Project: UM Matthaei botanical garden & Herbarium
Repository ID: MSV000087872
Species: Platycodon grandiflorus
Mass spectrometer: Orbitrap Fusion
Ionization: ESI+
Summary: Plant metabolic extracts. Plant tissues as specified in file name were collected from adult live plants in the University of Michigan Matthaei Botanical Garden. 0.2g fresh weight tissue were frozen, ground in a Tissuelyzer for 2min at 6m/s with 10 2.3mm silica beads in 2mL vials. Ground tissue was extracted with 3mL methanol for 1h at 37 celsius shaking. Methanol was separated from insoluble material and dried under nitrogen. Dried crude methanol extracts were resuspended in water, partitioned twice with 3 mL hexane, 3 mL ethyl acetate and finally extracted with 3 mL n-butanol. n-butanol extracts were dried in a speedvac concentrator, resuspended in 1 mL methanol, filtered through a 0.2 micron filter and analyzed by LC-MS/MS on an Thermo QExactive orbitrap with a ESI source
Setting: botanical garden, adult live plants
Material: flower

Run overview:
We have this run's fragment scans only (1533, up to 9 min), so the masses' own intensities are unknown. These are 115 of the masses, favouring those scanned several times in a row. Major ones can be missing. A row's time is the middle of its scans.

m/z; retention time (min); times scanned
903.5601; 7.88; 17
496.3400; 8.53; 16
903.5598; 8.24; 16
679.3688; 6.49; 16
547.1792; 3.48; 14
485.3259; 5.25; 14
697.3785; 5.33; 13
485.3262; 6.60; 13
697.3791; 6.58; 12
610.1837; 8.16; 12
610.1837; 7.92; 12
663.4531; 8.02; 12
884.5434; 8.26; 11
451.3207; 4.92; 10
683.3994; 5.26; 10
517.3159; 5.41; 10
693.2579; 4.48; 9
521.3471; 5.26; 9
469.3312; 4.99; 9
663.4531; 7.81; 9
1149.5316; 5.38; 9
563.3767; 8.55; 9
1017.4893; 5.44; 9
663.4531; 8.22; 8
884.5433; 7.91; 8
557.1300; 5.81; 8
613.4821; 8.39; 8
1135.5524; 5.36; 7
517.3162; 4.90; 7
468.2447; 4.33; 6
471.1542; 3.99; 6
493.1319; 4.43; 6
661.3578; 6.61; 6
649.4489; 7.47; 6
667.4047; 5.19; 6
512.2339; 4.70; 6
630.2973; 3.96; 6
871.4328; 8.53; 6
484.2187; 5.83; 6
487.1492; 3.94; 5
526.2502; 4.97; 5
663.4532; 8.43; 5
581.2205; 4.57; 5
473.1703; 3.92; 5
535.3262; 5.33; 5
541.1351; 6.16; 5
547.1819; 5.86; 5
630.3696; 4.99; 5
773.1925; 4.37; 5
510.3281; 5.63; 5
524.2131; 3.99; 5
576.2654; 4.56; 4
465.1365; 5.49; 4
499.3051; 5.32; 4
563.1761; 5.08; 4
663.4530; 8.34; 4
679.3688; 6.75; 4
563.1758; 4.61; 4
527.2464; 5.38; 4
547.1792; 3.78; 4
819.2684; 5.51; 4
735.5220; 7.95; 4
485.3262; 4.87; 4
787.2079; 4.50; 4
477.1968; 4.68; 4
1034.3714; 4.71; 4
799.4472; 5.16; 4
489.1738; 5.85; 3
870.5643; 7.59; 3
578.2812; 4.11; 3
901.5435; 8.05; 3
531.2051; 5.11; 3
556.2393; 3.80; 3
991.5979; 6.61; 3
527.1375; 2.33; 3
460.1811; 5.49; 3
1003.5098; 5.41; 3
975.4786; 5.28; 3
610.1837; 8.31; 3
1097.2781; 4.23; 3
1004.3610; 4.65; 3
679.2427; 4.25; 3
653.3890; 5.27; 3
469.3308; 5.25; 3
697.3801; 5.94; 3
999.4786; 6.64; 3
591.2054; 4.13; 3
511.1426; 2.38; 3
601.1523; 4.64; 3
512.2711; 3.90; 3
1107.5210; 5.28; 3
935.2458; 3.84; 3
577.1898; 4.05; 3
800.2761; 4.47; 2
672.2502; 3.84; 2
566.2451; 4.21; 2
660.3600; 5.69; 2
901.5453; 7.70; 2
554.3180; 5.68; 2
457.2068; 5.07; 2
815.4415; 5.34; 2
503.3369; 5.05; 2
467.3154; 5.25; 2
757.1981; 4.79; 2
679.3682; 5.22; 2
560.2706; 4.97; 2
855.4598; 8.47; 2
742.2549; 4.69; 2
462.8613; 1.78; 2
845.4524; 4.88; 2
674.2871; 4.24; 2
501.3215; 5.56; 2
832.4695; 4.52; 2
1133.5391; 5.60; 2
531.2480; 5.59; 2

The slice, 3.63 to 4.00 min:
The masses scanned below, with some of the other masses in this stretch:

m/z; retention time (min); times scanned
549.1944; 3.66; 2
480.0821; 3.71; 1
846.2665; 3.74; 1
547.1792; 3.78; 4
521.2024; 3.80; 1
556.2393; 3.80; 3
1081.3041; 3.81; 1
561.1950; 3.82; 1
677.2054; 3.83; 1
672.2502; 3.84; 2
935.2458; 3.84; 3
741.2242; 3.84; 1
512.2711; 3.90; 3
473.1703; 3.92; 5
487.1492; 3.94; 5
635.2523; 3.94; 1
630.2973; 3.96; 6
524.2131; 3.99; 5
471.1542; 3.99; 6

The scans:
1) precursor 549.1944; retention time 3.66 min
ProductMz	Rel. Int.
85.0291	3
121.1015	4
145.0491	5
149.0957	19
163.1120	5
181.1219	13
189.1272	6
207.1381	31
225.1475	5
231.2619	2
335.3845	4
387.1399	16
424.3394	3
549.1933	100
Ion C25H34NaO12+, likely [M+Na]+ of C25H34O12; structure open.
Peaks:
85.0291 = C4H5O2+
121.1015 = C9H13+
145.0491 = C6H9O4+
149.0957 = C10H13O+
163.1120 = C11H15O+
181.1219 = C11H17O2+
189.1272 = C13H17O+
207.1381 = C13H19O2+
225.1475 = C13H21O3+
387.1399 = C19H24NaO7+
549.1933 = C25H34NaO12+ precursor

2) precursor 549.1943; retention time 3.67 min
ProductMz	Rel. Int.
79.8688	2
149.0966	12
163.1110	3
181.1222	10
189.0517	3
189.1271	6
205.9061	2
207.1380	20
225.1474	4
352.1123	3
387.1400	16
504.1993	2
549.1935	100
Ion C25H34NaO12+, likely [M+Na]+ of C25H34O12; structure open.
Peaks:
149.0966 = C10H13O+
163.1110 = C11H15O+
181.1222 = C11H17O2+
189.0517 = C9H10NaO3+
189.1271 = C13H17O+
207.1380 = C13H19O2+
225.1474 = C13H21O3+
352.1123 = C15H21NaO8+•
387.1400 = C19H24NaO7+
504.1993 = C24H33NaO10+•
549.1935 = C25H34NaO12+ precursor

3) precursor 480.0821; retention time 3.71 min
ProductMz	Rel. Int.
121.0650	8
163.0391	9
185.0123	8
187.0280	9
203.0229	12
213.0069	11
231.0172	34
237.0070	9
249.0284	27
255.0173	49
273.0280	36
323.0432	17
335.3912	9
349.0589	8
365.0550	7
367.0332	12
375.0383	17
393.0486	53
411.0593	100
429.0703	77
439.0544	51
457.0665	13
Fragments with one fitting formula: 121.0650 C8H9O+. Ranked ion formulas (unconfirmed): C17H24NO11P2+ 0.11.

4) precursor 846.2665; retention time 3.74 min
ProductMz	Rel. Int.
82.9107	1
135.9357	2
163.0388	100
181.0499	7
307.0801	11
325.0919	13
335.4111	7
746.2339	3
Tentatively O=C(C=Cc1ccc(OC2OC(CO)C(O)C(O)C2O)c(O)c1)OCC1OC(OC(=O)C=Cc2ccc(OC3OC(CO)C(O)C(O)C3O)c(O)c2)C(O)C(O)C1O or a related isomer (C36H44O22, [M+NH4]+).
Peaks:
163.0388 = C9H7O3+
181.0499 = C9H9O4+
307.0801 = C15H15O7+
325.0919 = C15H17O8+

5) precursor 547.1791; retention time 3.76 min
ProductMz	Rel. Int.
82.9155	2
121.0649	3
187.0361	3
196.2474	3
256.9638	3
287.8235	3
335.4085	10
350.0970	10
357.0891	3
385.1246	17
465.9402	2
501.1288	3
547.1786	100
Ion formula probably C25H32NaO12+.
Candidates for C25H32O12 [M+Na]+, with the chance of each:
COc1cc(C(O)C(O)COc2ccc(C=COC3OC(CO)C(O)C(O)C3O)cc2OC)ccc1O: 0.24
not listed: 0.76
Peaks:
121.0649 = C8H9O+
187.0361 = C9H8NaO3+
350.0970 = C15H19NaO8+•
385.1246 = C19H22NaO7+
547.1786 = C25H32NaO12+ precursor

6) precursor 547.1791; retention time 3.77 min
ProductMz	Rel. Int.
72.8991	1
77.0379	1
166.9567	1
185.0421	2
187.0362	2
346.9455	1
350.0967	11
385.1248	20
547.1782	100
Tentatively COc1cc(C(O)C(CO)Oc2ccc(C=CCO)cc2OC2OC(CO)C(O)C(O)C2O)ccc1O or a related isomer (C25H32O12, [M+Na]+).
Candidates for C25H32O12 [M+Na]+, with the chance of each:
COc1cc(C(O)C(CO)Oc2ccc(C=CCO)cc2OC2OC(CO)C(O)C(O)C2O)ccc1O: 0.16
COc1cc(C(O)C(O)COc2ccc(C=COC3OC(CO)C(O)C(O)C3O)cc2OC)ccc1O: 0.09
not listed: 0.75
Peaks:
77.0379 = C6H5+
185.0421 = C6H10NaO5+
187.0362 = C9H8NaO3+
350.0967 = C15H19NaO8+•
385.1248 = C19H22NaO7+
547.1782 = C25H32NaO12+ precursor

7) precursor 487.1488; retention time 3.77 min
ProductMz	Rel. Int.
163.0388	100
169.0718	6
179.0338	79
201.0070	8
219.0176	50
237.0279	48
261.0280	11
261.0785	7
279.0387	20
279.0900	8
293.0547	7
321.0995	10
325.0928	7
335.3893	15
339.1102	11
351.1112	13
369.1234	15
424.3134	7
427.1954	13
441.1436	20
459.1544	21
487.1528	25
Neutral losses: CO to 459.1544, CH2O2 to 441.1436. Ranked ion formulas (unconfirmed): C19H27N4O9S+ 0.11.

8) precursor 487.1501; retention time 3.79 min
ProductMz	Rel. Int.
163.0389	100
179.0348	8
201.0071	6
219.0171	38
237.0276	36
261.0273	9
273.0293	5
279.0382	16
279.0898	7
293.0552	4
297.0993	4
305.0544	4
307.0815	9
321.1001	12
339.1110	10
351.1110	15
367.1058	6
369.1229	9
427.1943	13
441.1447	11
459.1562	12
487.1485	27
Neutral losses: CO to 459.1562, CH2O2 to 441.1447. Ranked ion formulas (unconfirmed): C27H23N2O7+ 0.63. The first would be C27H22N2O7 as [M+H]+. Assuming C27H23N2O7+: fragment formulas: 459.1562 C26H23N2O6+, 441.1447 C26H21N2O5+, 369.1229 C23H17N2O3+, 307.0815 C15H15O7+, 293.0552 C16H9N2O4+, 179.0348 C9H7O4+, 163.0389 C9H7O3+.

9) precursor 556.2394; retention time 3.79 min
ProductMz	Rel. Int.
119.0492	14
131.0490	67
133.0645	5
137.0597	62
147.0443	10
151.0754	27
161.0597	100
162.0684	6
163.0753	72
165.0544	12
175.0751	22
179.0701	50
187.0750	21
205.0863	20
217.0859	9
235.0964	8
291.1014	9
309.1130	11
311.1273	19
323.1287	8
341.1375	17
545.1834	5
Tentatively COc1cc(C(OC2OC(CO)C(O)C(O)C2O)C(CO)Oc2ccc(C=CCO)cc2OC)ccc1O or a related isomer (C26H34O12, [M+NH4]+).
Peaks:
119.0492 = C8H7O+
131.0490 = C9H7O+
133.0645 = C9H9O+
137.0597 = C8H9O2+
147.0443 = C9H7O2+
151.0754 = C9H11O2+
161.0597 = C10H9O2+
163.0753 = C10H11O2+
165.0544 = C9H9O3+
175.0751 = C11H11O2+
179.0701 = C10H11O3+
187.0750 = C12H11O2+
205.0863 = C12H13O3+
217.0859 = C13H13O3+
235.0964 = C13H15O4+
291.1014 = C19H15O3+

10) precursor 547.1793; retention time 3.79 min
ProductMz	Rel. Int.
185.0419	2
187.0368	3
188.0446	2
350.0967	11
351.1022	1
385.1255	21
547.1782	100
Tentatively COc1cc(C(O)C(CO)Oc2ccc(C=CCO)cc2OC2OC(CO)C(O)C(O)C2O)ccc1O or a related isomer (C25H32O12, [M+Na]+).
Candidates for C25H32O12 [M+Na]+, with the chance of each:
COc1cc(C(O)C(CO)Oc2ccc(C=CCO)cc2OC2OC(CO)C(O)C(O)C2O)ccc1O: 0.16
COc1cc(C(O)C(O)COc2ccc(C=COC3OC(CO)C(O)C(O)C3O)cc2OC)ccc1O: 0.09
not listed: 0.75
Peaks:
185.0419 = C6H10NaO5+
187.0368 = C9H8NaO3+
350.0967 = C15H19NaO8+•
385.1255 = C19H22NaO7+
547.1782 = C25H32NaO12+ precursor

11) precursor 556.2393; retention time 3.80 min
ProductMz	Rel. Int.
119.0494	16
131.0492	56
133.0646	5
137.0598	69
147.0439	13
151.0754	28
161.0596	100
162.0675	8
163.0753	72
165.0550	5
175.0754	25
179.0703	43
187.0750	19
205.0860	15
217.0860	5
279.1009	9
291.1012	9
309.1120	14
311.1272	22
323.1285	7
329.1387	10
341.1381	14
Tentatively COc1cc(C(OC2OC(CO)C(O)C(O)C2O)C(CO)Oc2ccc(C=CCO)cc2OC)ccc1O or a related isomer (C26H34O12, [M+NH4]+).
Peaks:
119.0494 = C8H7O+
131.0492 = C9H7O+
133.0646 = C9H9O+
137.0598 = C8H9O2+
147.0439 = C9H7O2+
151.0754 = C9H11O2+
161.0596 = C10H9O2+
163.0753 = C10H11O2+
165.0550 = C9H9O3+
175.0754 = C11H11O2+
179.0703 = C10H11O3+
187.0750 = C12H11O2+
205.0860 = C12H13O3+
217.0860 = C13H13O3+
279.1009 = C18H15O3+
291.1012 = C19H15O3+
329.1387 = C19H21O5+

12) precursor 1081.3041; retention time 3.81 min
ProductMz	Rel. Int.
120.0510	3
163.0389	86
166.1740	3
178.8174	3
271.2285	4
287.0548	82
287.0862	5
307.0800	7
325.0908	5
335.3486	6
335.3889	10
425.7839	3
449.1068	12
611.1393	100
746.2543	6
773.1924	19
Ion C48H57O28+, likely [M+H]+ of C48H56O28; structure open. Likely class: Flavonoids.
Candidates for C48H56O28 [M+H]+, with the chance of each:
CC1OC(OCC2OC(Oc3c(-c4ccc(O)cc4)oc4cc(OC5OC(CO)C(O)C(O)C5OC(=O)C=Cc5ccc(O)c(O)c5)cc(O)c4c3=O)C(O)C(O)C2OC2OC(CO)C(O)C(O)C2O)C(O)C(O)C1O: 0.16
not listed: 0.84
Peaks:
163.0389 = C9H7O3+
287.0548 = C15H11O6+
307.0800 = C15H15O7+
325.0908 = C15H17O8+
449.1068 = C21H21O11+
611.1393 = C30H27O14+
773.1924 = C36H37O19+

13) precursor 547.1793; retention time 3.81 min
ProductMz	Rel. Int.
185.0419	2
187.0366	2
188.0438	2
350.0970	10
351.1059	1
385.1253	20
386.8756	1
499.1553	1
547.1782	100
Tentatively COc1cc(C(O)C(CO)Oc2ccc(C=CCO)cc2OC2OC(CO)C(O)C(O)C2O)ccc1O or a related isomer (C25H32O12, [M+Na]+).
Candidates for C25H32O12 [M+Na]+, with the chance of each:
COc1cc(C(O)C(CO)Oc2ccc(C=CCO)cc2OC2OC(CO)C(O)C(O)C2O)ccc1O: 0.16
COc1cc(C(O)C(O)COc2ccc(C=COC3OC(CO)C(O)C(O)C3O)cc2OC)ccc1O: 0.09
not listed: 0.75
Peaks:
185.0419 = C6H10NaO5+
187.0366 = C9H8NaO3+
350.0970 = C15H19NaO8+•
385.1253 = C19H22NaO7+
547.1782 = C25H32NaO12+ precursor

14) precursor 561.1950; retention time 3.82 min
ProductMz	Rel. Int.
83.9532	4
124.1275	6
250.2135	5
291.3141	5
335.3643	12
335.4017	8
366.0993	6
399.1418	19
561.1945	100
Elutes with scan 9, and the two masses fit one molecule, C26H34O12, as [M+NH4]+ there and [M+Na]+ here. That would make the ion C26H34NaO12+.

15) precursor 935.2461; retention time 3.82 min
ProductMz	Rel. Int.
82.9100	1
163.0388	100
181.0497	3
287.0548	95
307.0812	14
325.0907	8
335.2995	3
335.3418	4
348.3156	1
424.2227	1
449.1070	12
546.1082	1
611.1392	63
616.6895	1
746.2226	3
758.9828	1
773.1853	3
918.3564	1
Ion C42H47O24+, likely [M+H]+ of C42H46O24; structure open. Likely class: Flavonoids.
Candidates for C42H46O24 [M+H]+, with the chance of each:
O=C(C=Cc1ccc(O)c(O)c1)OCC1OC(Oc2cc(O)c3c(=O)c(OC4OC(CO)C(O)C(O)C4OC4OC(CO)C(O)C(O)C4O)c(-c4ccc(O)cc4)oc3c2)C(O)C(O)C1O (in silico): 0.13
O=C(C=Cc1ccc(O)c(O)c1)OCC1OC(OC2C(Oc3c(-c4ccc(O)cc4)oc4cc(OC5OC(CO)C(O)C(O)C5O)cc(O)c4c3=O)OC(CO)C(O)C2O)C(O)C(O)C1O: 0.09
O=C(C=Cc1ccc(O)c(O)c1)OCC1OC(Oc2c(-c3ccc(O)cc3)oc3cc(OC4OC(CO)C(O)C(O)C4O)cc(O)c3c2=O)C(OC2OC(CO)C(O)C(O)C2O)C(O)C1O: 0.05
not listed: 0.73
Peaks:
163.0388 = C9H7O3+
287.0548 = C15H11O6+
307.0812 = C15H15O7+
325.0907 = C15H17O8+
449.1070 = C21H21O11+
611.1392 = C30H27O14+

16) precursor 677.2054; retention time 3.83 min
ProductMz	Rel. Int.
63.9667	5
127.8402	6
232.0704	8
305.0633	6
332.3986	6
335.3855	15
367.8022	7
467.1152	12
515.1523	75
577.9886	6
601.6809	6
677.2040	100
Composition C30H38NaO16+; not identified further.
Peaks:
232.0704 = C11H13NaO4+•
305.0633 = C13H14NaO7+
467.1152 = C19H24NaO12+
515.1523 = C24H28NaO11+
677.2040 = C30H38NaO16+ precursor

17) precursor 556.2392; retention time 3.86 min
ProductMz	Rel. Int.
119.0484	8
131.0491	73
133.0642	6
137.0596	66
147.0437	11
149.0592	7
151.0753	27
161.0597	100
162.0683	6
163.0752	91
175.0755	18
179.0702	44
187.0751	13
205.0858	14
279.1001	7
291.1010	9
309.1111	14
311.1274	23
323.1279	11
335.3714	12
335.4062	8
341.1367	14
Tentatively COc1cc(C(OC2OC(CO)C(O)C(O)C2O)C(CO)Oc2ccc(C=CCO)cc2OC)ccc1O or a related isomer (C26H34O12, [M+NH4]+).
Peaks:
119.0484 = C8H7O+
131.0491 = C9H7O+
133.0642 = C9H9O+
137.0596 = C8H9O2+
147.0437 = C9H7O2+
149.0592 = C9H9O2+
151.0753 = C9H11O2+
161.0597 = C10H9O2+
163.0752 = C10H11O2+
175.0755 = C11H11O2+
179.0702 = C10H11O3+
187.0751 = C12H11O2+
205.0858 = C12H13O3+
291.1010 = C19H15O3+

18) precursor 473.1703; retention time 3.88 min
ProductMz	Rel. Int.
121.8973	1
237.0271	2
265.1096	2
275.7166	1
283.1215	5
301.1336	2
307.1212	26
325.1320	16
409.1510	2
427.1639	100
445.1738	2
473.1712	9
Neutral losses: CH2O2 to 427.1639. Ranked ion formulas (unconfirmed): C27H25N2O6+ 0.75. The first would be C27H24N2O6 as [M+H]+. Assuming C27H25N2O6+: assigned ions: 427.1639 C26H23N2O4+, 325.1320 C22H17N2O+.

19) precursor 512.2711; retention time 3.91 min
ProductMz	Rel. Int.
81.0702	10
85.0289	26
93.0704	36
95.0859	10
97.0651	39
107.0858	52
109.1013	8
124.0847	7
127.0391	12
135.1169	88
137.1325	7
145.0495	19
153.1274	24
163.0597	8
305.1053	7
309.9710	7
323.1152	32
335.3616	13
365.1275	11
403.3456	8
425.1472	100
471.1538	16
Ion C22H42NO12+, likely [M+NH4]+ of C22H38O12; structure open.
Peaks:
81.0702 = C6H9+
85.0289 = C4H5O2+
93.0704 = C7H9+
95.0859 = C7H11+
97.0651 = C6H9O+
107.0858 = C8H11+
109.1013 = C8H13+
127.0391 = C6H7O3+
135.1169 = C10H15+
137.1325 = C10H17+
145.0495 = C6H9O4+
153.1274 = C10H17O+
163.0597 = C6H11O5+

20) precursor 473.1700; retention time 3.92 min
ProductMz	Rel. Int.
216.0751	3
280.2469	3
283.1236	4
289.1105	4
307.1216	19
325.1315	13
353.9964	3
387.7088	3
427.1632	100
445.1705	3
Neutral losses: CH2O2 to 427.1632. Ranked ion formulas (unconfirmed): C27H25N2O6+ 0.78. The first would be C27H24N2O6 as [M+H]+. Assuming C27H25N2O6+: fragments: 427.1632 C26H23N2O4+, 307.1216 C22H15N2+.

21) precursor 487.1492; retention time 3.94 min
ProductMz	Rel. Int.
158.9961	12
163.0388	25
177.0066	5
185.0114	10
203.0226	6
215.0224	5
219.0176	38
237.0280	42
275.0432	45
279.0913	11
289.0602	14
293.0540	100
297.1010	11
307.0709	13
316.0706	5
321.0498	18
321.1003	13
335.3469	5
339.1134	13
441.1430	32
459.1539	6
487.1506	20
Neutral losses: CH2O2 to 441.1430. Ranked ion formulas (unconfirmed): C19H27N4O9S+ 0.15.

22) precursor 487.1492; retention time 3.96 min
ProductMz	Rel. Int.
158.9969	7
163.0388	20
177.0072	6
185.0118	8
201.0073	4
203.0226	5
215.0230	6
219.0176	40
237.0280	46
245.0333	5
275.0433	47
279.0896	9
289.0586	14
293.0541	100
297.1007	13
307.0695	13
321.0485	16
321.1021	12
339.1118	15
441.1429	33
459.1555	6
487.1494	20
Neutral losses: CH2O2 to 441.1429. Ranked ion formulas (unconfirmed): C18H33O11P2+ 0.27.

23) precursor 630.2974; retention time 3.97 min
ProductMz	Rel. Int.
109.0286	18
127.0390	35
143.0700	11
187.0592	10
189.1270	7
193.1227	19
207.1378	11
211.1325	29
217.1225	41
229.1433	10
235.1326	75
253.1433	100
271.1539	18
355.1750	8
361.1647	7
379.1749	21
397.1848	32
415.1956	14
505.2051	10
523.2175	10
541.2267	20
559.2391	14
Ion C26H48NO16+, likely [M+NH4]+ of C26H44O16; structure open.
Peaks:
109.0286 = C6H5O2+
127.0390 = C6H7O3+
143.0700 = C7H11O3+
187.0592 = C8H11O5+
189.1270 = C13H17O+
193.1227 = C12H17O2+
207.1378 = C13H19O2+
211.1325 = C12H19O3+
217.1225 = C14H17O2+
229.1433 = C12H21O4+
235.1326 = C14H19O3+
253.1433 = C14H21O4+
271.1539 = C14H23O5+
541.2267 = C26H37O12+
559.2391 = C26H39O13+

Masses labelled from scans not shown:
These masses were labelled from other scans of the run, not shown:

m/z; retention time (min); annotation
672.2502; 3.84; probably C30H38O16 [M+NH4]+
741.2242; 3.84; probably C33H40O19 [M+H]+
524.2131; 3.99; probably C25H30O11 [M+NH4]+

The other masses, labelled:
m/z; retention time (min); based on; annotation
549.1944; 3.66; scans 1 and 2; probably C25H34O12 [M+Na]+
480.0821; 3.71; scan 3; unlabelled
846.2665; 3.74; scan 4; tentatively O=C(C=Cc1ccc(OC2OC(CO)C(O)C(O)C2O)c(O)c1)OCC1OC(OC(=O)C=Cc2ccc(OC3OC(CO)C(O)C(O)C3O)c(O)c2)C(O)C(O)C1O or an isomer, C36H44O22 [M+NH4]+
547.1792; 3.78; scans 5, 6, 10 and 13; tentatively COc1cc(C(O)C(CO)Oc2ccc(C=CCO)cc2OC2OC(CO)C(O)C(O)C2O)ccc1O or an isomer, C25H32O12 [M+Na]+
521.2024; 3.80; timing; probably [M+H-H2O]+ of the molecule that gives 556.2393 (C26H34O12)
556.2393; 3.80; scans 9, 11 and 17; tentatively COc1cc(C(OC2OC(CO)C(O)C(O)C2O)C(CO)Oc2ccc(C=CCO)cc2OC)ccc1O or an isomer, C26H34O12 [M+NH4]+
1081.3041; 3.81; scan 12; probably C48H56O28 [M+H]+
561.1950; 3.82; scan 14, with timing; probably [M+Na]+ of the molecule that gives 556.2393 (C26H34O12)
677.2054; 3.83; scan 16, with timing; probably [M+Na]+ of the molecule that gives 672.2502 (C30H38O16)
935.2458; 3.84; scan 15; probably C42H46O24 [M+H]+
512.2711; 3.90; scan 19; probably C22H38O12 [M+NH4]+
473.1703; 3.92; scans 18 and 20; unlabelled
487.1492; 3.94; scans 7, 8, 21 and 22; unlabelled
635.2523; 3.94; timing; probably [M+Na]+ of the molecule that gives 630.2973 (C26H44O16)
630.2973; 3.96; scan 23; probably C26H44O16 [M+NH4]+
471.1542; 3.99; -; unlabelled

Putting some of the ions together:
- At 3.80 min, 3 masses probably come from one molecule, tentatively COc1cc(C(OC2OC(CO)C(O)C(O)C2O)C(CO)Oc2ccc(C=CCO)cc2OC)ccc1O or an isomer (C26H34O12): 556.2393 [M+NH4]+, 561.1950 [M+Na]+ and 521.2024 [M+H-H2O]+.
- At 3.84 min, 2 masses probably come from one molecule, C30H38O16: 672.2502 [M+NH4]+ and 677.2054 [M+Na]+.
- At 3.96 min, 2 masses probably come from one molecule, C26H44O16: 630.2973 [M+NH4]+ and 635.2523 [M+Na]+.